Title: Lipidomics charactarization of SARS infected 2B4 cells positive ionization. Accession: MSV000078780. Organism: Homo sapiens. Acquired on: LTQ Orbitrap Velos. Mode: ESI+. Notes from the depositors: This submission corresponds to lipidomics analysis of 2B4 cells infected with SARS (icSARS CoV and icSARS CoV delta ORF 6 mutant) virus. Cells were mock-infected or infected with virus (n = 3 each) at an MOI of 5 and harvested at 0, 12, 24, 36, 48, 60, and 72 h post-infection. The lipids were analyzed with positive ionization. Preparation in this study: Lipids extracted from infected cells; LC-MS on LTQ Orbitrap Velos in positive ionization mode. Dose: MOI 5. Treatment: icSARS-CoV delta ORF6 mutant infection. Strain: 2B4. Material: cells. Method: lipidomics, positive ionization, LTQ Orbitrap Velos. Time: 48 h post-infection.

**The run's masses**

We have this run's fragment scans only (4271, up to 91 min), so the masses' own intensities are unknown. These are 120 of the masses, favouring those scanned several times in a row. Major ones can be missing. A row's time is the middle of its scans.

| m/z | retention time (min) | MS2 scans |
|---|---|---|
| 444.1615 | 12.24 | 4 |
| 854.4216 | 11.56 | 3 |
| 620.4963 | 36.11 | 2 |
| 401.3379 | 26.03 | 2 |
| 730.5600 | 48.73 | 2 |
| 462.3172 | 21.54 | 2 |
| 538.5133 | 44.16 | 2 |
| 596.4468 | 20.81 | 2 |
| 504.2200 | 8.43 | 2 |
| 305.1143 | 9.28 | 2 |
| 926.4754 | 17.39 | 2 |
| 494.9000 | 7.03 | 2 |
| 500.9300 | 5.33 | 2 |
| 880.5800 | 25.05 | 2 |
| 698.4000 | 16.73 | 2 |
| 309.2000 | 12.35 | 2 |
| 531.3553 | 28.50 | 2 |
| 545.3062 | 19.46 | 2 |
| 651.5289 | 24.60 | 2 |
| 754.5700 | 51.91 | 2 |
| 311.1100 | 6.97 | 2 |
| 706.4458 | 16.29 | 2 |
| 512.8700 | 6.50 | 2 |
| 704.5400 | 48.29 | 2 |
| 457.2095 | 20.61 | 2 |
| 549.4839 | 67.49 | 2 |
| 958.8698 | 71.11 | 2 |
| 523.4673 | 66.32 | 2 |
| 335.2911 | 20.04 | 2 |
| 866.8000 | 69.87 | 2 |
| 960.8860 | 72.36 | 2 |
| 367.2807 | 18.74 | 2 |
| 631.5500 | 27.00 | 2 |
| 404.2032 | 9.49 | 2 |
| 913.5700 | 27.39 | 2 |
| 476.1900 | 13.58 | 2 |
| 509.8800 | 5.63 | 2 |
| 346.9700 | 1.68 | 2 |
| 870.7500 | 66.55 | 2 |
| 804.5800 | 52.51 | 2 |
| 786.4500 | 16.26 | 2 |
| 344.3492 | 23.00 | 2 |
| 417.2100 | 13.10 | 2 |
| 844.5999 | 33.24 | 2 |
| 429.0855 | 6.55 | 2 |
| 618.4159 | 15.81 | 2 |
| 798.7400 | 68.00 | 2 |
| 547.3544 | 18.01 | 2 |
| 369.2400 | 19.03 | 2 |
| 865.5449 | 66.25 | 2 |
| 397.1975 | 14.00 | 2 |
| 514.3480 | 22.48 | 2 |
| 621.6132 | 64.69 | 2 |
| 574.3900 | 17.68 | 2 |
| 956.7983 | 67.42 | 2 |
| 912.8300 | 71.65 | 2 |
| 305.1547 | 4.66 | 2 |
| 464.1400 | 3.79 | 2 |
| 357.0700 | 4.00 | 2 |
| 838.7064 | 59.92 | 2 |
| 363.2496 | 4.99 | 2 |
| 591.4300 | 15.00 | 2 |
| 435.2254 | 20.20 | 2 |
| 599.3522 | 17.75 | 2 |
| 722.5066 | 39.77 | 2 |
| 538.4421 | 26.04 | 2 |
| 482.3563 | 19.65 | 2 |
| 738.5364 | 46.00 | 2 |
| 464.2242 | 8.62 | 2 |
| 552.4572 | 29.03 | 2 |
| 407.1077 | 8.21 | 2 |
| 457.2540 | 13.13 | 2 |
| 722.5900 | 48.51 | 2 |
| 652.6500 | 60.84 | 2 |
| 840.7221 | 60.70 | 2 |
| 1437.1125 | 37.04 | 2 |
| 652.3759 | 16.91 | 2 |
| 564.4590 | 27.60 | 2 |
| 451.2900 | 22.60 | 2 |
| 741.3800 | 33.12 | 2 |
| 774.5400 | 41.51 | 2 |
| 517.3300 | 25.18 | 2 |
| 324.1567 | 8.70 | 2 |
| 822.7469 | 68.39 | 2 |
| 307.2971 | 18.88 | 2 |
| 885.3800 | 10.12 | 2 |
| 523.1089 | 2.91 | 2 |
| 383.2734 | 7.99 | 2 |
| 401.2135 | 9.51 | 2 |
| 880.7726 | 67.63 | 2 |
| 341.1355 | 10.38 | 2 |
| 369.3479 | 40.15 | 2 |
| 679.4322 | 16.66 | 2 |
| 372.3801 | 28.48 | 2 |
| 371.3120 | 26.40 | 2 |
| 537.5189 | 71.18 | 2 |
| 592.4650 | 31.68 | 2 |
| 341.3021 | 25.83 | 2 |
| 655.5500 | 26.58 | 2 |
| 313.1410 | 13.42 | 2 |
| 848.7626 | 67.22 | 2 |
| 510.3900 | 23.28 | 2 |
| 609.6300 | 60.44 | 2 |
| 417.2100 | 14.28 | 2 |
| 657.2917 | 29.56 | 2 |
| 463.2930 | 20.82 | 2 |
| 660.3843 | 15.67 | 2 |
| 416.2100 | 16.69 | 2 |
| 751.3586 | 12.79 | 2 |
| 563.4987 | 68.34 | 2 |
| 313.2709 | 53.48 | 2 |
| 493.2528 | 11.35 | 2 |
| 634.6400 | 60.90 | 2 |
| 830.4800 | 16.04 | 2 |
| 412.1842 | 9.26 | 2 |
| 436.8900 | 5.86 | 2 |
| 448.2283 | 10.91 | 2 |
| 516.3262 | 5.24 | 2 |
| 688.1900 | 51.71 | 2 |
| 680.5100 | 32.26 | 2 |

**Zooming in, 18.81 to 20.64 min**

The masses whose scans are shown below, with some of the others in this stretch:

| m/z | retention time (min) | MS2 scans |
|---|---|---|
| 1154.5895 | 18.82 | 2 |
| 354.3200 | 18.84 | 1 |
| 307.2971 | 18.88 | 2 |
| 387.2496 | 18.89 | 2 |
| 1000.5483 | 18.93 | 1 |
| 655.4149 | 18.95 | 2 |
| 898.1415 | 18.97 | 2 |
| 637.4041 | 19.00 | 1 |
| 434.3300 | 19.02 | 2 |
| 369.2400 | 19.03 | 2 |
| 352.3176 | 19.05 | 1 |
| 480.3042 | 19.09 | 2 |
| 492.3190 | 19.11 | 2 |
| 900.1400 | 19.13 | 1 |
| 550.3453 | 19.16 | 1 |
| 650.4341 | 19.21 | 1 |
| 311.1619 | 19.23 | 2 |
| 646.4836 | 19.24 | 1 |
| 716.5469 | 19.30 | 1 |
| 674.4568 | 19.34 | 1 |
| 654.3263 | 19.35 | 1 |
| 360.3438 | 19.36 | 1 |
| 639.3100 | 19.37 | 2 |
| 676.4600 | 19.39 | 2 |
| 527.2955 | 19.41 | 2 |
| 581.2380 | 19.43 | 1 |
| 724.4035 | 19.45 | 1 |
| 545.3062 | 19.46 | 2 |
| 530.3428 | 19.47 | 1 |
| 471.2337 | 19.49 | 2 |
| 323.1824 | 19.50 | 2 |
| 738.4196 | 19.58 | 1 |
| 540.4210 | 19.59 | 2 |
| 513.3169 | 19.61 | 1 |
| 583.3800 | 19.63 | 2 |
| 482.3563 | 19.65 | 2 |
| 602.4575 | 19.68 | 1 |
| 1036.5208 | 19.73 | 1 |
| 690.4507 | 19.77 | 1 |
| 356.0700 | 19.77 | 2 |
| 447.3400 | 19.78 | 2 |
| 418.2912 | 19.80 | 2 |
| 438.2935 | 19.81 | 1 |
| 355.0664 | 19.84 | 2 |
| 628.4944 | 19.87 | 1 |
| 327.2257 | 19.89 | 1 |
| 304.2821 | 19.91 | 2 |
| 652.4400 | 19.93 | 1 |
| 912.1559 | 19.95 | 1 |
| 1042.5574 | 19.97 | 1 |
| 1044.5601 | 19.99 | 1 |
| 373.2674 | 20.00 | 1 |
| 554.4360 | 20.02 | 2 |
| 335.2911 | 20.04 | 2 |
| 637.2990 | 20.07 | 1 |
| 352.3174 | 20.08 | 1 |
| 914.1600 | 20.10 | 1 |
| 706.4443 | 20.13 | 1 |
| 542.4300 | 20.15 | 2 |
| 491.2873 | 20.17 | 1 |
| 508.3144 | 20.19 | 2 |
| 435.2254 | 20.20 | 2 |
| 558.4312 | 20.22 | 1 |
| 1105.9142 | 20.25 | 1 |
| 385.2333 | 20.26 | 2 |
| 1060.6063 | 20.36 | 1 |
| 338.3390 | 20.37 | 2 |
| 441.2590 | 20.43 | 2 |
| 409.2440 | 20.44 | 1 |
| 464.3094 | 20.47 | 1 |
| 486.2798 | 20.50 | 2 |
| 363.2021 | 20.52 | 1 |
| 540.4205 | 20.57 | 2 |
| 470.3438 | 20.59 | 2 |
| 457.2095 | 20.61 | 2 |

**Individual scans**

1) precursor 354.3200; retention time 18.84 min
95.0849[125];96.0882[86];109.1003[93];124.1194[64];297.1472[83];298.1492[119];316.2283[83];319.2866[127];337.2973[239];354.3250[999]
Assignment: Low-mass fragments fit 109.1003 C8H13+, 95.0849 C7H11+.

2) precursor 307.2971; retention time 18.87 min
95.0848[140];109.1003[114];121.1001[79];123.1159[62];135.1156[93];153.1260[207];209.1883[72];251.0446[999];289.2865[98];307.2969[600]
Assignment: Tentative composition C21H39O+.

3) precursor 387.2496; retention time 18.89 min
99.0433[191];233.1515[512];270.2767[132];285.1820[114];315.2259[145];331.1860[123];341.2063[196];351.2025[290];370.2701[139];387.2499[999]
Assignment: Ion C24H35O4+, likely [M+H]+ of C24H34O4; structure open. (p = 0.70).
Fragment ions:
99.0433 C5H7O2+
233.1515 C15H21O2+
285.1820 C19H25O2+
387.2499 precursor

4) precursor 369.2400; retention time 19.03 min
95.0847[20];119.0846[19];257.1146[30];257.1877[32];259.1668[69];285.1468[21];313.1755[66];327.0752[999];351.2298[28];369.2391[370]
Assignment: Tentative composition C24H33O3+. A better scan would help confirm this. Much of the strong signal is not assigned to this ion.

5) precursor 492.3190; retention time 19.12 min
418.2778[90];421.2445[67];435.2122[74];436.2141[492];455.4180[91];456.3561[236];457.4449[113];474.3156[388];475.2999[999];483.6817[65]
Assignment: Tentative composition C28H47NO4P+. Another ion of the same compound would help confirm this.

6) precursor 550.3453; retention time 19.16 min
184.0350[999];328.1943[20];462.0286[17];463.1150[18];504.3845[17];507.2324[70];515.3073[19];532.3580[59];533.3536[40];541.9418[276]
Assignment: Ranked ion formulas (unconfirmed): C27H53NO8P+ 0.30.

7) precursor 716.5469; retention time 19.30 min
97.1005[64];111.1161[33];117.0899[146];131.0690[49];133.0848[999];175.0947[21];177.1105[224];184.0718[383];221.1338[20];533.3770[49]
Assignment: Low-mass fragments fit 133.0848 C6H13O3+, 117.0899 C6H13O2+, 97.1005 C7H13+.

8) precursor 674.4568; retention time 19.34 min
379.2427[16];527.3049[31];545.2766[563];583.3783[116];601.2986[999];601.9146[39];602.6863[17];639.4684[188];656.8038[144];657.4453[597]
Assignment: Tentative composition C39H64NO8+. A better scan would help confirm this. Much of the strong signal is not assigned to this ion.

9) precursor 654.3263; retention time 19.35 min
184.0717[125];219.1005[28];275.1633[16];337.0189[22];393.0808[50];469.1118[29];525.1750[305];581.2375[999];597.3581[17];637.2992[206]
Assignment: Tentative composition C33H54NO8P2+. (p = 0.58).
Fragment ions:
184.0717 C5H15NO4P+
525.1750 C25H35O8P2+
581.2375 C29H43O8P2+
637.2992 C33H51O8P2+
Candidates for C33H50O8P2 [M+NH4]+, with the chance of each:
CC(C)(C)c1ccc(OP2(=O)OCC3(CO2)COP(=O)(Oc2ccc(C(C)(C)C)cc2C(C)(C)C)OC3)c(C(C)(C)C)c1: 0.33
none of these: 0.67

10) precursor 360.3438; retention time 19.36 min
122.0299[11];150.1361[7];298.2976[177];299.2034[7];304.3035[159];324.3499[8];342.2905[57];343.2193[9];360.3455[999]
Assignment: Tentative composition C21H46NO3+. A better scan would help confirm this.

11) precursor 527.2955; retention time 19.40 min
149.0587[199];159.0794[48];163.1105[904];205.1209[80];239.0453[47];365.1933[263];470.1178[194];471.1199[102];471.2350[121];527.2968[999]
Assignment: Ion C31H43O7+, likely [M+H]+ of C31H42O7; structure open. (p = 0.84).
Fragment ions:
149.0587 C9H9O2+
159.0794 C11H11O+
163.1105 C11H15O+
205.1209 C13H17O2+
365.1933 C20H29O6+
471.2350 C27H35O7+
527.2968 precursor
Candidates, with the chance of each:
CC(C)(C)c1cc(CCC(=O)OCC2(COC(=O)CCc3ccc(O)c(C(C)(C)C)c3)COC2)ccc1O as [M+H]+ (in silico): 0.17
CC(C)(C)c1cc(CCC(=O)OCC(CO)(CO)COC(=O)CCc2ccc(O)c(C(C)(C)C)c2)ccc1O as [M+H-H2O]+: 0.10
none of these: 0.73

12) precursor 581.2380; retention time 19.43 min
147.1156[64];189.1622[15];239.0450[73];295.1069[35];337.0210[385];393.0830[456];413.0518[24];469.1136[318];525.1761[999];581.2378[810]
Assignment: Mass differences fit C4H8 to 525.1761. Low-mass fragments fit 147.1156 C11H15+. Ranked ion formulas (unconfirmed): C29H43O8P2+ 0.33.

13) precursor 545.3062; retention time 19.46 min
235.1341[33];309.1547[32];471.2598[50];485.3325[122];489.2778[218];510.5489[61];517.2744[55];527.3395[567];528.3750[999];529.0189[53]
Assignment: Tentative composition C31H45O8+. Another ion of the same compound would help confirm this. Much of the strong signal is not assigned to this ion.

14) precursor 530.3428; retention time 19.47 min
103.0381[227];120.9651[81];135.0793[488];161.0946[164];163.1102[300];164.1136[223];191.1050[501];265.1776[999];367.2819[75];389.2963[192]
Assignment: Low-mass fragments fit 163.1102 C11H15O+, 135.0793 C9H11O+, 103.0381 C4H7O3+.

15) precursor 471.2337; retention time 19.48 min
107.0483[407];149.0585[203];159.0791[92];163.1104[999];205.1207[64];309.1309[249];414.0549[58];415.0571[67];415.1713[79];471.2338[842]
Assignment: Ion C27H35O7+, likely [M+H]+ of C27H34O7; structure open. (p = 0.76).
Fragment ions:
107.0483 C7H7O+
149.0585 C9H9O2+
159.0791 C11H11O+
163.1104 C11H15O+
205.1207 C13H17O2+
309.1309 C16H21O6+
415.1713 C23H27O7+
471.2338 precursor
Candidates for C27H34O7 [M+H]+, with the chance of each:
CC(C)(C)c1cc(CCC(=O)OCC2(COC(=O)CCc3ccc(O)cc3)COC2)ccc1O (in silico): 0.17
none of these: 0.83

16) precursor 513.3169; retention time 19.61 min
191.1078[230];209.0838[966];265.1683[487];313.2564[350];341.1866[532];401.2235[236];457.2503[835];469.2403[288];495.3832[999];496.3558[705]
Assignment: No annotation.

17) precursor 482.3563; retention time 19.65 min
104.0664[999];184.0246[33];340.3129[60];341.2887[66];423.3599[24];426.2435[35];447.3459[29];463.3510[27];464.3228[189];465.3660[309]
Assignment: The ion is C24H53NO6P+. A better scan would help confirm this. Much of the strong signal is not assigned to this ion.

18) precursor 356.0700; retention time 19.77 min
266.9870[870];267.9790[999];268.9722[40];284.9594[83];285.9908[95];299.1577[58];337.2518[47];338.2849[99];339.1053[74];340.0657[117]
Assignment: Reads as inorganic or metal-containing ion. A better scan would help confirm this. (p = 0.75)

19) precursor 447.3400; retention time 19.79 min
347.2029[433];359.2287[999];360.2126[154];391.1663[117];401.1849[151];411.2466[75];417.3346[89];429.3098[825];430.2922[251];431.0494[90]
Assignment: Tentative composition C26H48NaO4+. A better scan would help confirm this. Much of the strong signal is not assigned to this ion.

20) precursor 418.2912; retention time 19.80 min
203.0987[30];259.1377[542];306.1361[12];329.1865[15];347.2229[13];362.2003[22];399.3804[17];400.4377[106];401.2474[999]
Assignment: Tentative composition C25H40NO4+. A better scan would help confirm this. Much of the strong signal is not assigned to this ion.

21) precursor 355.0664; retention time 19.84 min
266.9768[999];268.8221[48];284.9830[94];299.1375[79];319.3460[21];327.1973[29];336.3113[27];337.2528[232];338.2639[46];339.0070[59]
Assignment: Reads as siloxane background ion. A better scan would help confirm this. (p = 0.93)

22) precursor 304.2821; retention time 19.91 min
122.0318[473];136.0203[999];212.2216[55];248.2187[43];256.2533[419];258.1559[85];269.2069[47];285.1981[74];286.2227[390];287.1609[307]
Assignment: Tentative composition C17H38NO3+. Much of the strong signal is not assigned to this ion.

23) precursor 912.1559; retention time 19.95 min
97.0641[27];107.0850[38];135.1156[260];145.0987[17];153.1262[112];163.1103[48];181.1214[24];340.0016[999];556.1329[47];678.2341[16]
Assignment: [M+H]+ of C27H44N7O20P3S; a weak lead is 3-Hydroxy-3-methylglutaryl-CoA, CC(O)(CC(=O)O)CC(=O)SCCNC(=O)CCNC(=O)C(O)C(C)(C)COP(=O)(O)OP(=O)(O)OCC1OC(n2cnc3c(N)ncnc32)C(O)C1OP(=O)(O)O or something close to it. (p = 0.54).
Fragment ions:
135.1156 C10H15+
153.1262 C10H17O+
Candidates for C27H44N7O20P3S [M+H]+, with the chance of each:
3-Hydroxy-3-methylglutaryl-CoA, CC(O)(CC(=O)O)CC(=O)SCCNC(=O)CCNC(=O)C(O)C(C)(C)COP(=O)(O)OP(=O)(O)OCC1OC(n2cnc3c(N)ncnc32)C(O)C1OP(=O)(O)O: 0.38
none of these: 0.62

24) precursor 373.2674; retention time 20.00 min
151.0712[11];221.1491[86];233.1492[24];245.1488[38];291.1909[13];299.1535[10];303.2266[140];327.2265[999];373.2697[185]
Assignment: Mass differences fit C2H6O to 327.2265. Ranked ion formulas (unconfirmed): C22H38NaO3+ 0.09.

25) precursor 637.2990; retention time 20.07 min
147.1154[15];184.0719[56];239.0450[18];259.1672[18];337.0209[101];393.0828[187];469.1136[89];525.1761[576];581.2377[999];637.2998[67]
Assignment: Tentatively CC(C)(C)c1ccc(OP2(=O)OCC3(CO2)COP(=O)(Oc2ccc(C(C)(C)C)cc2C(C)(C)C)OC3)c(C(C)(C)C)c1 (C33H50O8P2, [M+H]+). A better scan would help confirm this. (p = 0.60).
Fragment ions:
337.0209 C11H15O8P2+
393.0828 C15H23O8P2+
469.1136 C21H27O8P2+
525.1761 C25H35O8P2+
581.2377 C29H43O8P2+
637.2998 precursor
Candidates for C33H50O8P2 [M+H]+, with the chance of each:
CC(C)(C)c1ccc(OP2(=O)OCC3(CO2)COP(=O)(Oc2ccc(C(C)(C)C)cc2C(C)(C)C)OC3)c(C(C)(C)C)c1: 0.60
none of these: 0.40

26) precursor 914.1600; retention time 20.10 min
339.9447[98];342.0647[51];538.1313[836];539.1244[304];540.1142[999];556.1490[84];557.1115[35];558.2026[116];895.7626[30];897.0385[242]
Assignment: Tentative composition C27H45N7O20P3S+. What was isolated is the M+2 isotope of that ion. (p = 0.51)

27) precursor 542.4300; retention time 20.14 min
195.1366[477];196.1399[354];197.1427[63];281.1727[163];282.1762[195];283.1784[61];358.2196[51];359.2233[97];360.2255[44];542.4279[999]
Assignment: No confident match or formula.

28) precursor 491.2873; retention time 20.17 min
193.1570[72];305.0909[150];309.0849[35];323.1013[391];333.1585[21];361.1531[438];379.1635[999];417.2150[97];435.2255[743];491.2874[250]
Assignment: Ion C28H44O5P+, likely [M+H]+ of C28H43O5P; structure open. (p = 0.85).
Fragment ions:
193.1570 C13H21O+
305.0909 C16H18O4P+
323.1013 C16H20O5P+
361.1531 C20H26O4P+
379.1635 C20H28O5P+
417.2150 C24H34O4P+
435.2255 C24H36O5P+
491.2874 precursor

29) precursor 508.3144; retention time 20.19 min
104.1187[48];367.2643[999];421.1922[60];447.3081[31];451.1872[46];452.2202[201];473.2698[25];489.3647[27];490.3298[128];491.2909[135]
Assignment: Tentative composition C28H47NO5P+. Another ion of the same compound would help confirm this.

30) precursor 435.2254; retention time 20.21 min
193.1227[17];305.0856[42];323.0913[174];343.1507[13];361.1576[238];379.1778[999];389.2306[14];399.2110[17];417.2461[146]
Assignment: Ranked ion formulas (unconfirmed): C24H36O5P+ 0.14.

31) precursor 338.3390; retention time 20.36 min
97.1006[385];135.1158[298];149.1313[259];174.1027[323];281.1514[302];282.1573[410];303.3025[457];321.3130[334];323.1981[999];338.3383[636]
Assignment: The ion is C22H44NO+. A better scan would help confirm this. (p = 0.98).
Fragment ions:
97.1006 C7H13+
135.1158 C10H15+
149.1313 C11H17+
303.3025 C22H39+
321.3130 C22H41O+
338.3383 precursor

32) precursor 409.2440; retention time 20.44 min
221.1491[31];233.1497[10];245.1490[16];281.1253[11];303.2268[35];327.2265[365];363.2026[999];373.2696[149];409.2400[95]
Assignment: Tentative composition C25H33N2O3+. A better scan would help confirm this. (p = 0.54).
Fragment ions:
363.2026 C23H27N2O2+

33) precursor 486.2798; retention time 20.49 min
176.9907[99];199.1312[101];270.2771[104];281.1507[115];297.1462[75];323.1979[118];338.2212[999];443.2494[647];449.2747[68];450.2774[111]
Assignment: Tentative composition C28H40NO6+. A better scan would help confirm this. (p = 0.69).
Fragment ions:
199.1312 C11H19O3+
281.1507 C19H21O2+
297.1462 C19H21O3+
323.1979 C22H27O2+
338.2212 C23H30O2+•

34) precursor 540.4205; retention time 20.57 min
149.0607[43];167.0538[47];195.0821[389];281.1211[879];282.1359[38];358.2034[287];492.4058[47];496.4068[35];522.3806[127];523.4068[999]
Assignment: Tentative composition C31H58NO6+. A better scan would help confirm this.

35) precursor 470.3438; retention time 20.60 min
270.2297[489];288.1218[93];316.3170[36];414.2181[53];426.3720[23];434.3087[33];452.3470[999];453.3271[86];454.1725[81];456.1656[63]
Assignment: Tentative composition C26H48NO6+. A better scan would help confirm this.

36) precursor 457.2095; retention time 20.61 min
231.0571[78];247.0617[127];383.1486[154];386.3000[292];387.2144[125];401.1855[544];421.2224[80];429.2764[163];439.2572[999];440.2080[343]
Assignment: The ion is C29H25N6+. A better scan would help confirm this.

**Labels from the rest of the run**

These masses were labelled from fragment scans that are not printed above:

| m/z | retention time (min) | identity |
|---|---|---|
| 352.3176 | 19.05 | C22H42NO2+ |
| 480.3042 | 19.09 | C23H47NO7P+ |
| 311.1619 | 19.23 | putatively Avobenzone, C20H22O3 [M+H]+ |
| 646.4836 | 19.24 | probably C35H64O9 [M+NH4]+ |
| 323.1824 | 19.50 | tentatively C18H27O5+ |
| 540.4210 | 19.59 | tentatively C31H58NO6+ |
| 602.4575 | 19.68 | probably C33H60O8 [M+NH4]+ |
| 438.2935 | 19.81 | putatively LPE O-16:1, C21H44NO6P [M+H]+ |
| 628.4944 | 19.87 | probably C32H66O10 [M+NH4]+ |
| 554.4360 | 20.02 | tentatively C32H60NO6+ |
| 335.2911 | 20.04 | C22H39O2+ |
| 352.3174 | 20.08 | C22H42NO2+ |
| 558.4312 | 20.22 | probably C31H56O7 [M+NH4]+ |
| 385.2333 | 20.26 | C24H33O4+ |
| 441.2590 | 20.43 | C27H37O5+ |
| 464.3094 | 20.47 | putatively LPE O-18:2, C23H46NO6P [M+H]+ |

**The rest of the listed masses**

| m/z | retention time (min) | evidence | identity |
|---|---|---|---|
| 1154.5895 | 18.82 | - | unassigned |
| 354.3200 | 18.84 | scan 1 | unassigned |
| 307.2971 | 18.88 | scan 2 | tentatively C21H39O+ |
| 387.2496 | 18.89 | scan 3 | probably C24H34O4 [M+H]+ |
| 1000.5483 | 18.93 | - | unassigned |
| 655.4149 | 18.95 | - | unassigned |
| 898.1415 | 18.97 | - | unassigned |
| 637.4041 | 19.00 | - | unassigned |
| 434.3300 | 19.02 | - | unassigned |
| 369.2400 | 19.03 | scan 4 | tentatively C24H33O3+ (the spectrum may be mixed) |
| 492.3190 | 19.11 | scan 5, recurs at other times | tentatively C28H47NO4P+ (perhaps background, or a peak's tail) |
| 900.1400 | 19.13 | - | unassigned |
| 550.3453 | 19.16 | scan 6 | unassigned |
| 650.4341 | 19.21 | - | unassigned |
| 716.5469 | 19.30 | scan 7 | unassigned |
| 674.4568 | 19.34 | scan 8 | tentatively C39H64NO8+ (the spectrum may be mixed) |
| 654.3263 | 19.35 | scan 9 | tentatively C33H54NO8P2+ |
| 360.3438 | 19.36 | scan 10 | tentatively C21H46NO3+ |
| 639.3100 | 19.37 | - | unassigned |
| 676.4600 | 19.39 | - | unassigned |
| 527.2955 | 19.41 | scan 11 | probably C31H42O7 [M+H]+ |
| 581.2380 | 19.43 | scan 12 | unassigned |
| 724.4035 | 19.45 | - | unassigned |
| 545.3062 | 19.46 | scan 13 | tentatively C31H45O8+ (the spectrum may be mixed) |
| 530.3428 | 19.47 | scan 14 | unassigned |
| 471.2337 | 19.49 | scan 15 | probably C27H34O7 [M+H]+ |
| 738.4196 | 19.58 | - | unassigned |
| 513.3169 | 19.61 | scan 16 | unassigned |
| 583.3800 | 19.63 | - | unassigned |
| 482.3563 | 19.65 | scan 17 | probably C24H53NO6P+ (the spectrum may be mixed) |
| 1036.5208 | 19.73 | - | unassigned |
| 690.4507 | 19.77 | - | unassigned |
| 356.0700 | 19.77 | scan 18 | probably an inorganic or metal-containing ion |
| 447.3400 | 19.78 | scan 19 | tentatively C26H48NaO4+ (the spectrum may be mixed) |
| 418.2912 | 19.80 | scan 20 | tentatively C25H40NO4+ (the spectrum may be mixed) |
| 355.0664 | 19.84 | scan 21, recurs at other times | probably a siloxane background ion (perhaps background, or a peak's tail) |
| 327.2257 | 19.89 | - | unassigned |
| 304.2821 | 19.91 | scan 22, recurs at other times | tentatively C17H38NO3+ (the spectrum may be mixed) (perhaps background, or a peak's tail) |
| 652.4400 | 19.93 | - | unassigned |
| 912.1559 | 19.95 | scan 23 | tentatively 3-Hydroxy-3-methylglutaryl-CoA or an isomer, C27H44N7O20P3S [M+H]+ |
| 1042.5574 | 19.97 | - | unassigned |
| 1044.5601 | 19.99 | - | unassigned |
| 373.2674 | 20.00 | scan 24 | unassigned |
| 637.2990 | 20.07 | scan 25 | tentatively CC(C)(C)c1ccc(OP2(=O)OCC3(CO2)COP(=O)(Oc2ccc(C(C)(C)C)cc2C(C)(C)C)OC3)c(C(C)(C)C)c1, C33H50O8P2 [M+H]+, usually a lab contaminant |
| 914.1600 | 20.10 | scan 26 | perhaps an isotope peak of C27H45N7O20P3S+ |
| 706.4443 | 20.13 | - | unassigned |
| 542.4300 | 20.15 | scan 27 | unassigned |
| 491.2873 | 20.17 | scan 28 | probably C28H43O5P [M+H]+ |
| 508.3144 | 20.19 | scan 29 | tentatively C28H47NO5P+ |
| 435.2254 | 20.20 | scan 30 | unassigned |
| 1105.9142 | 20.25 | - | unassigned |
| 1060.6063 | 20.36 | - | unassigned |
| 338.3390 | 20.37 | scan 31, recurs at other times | probably C22H44NO+ (perhaps background, or a peak's tail) |
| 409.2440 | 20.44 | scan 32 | tentatively C25H33N2O3+ |
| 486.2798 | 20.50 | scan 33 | tentatively C28H40NO6+ |
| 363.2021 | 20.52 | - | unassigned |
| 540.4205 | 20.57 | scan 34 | tentatively C31H58NO6+ |
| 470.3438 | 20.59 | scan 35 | tentatively C26H48NO6+ |
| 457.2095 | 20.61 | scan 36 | probably C29H25N6+ |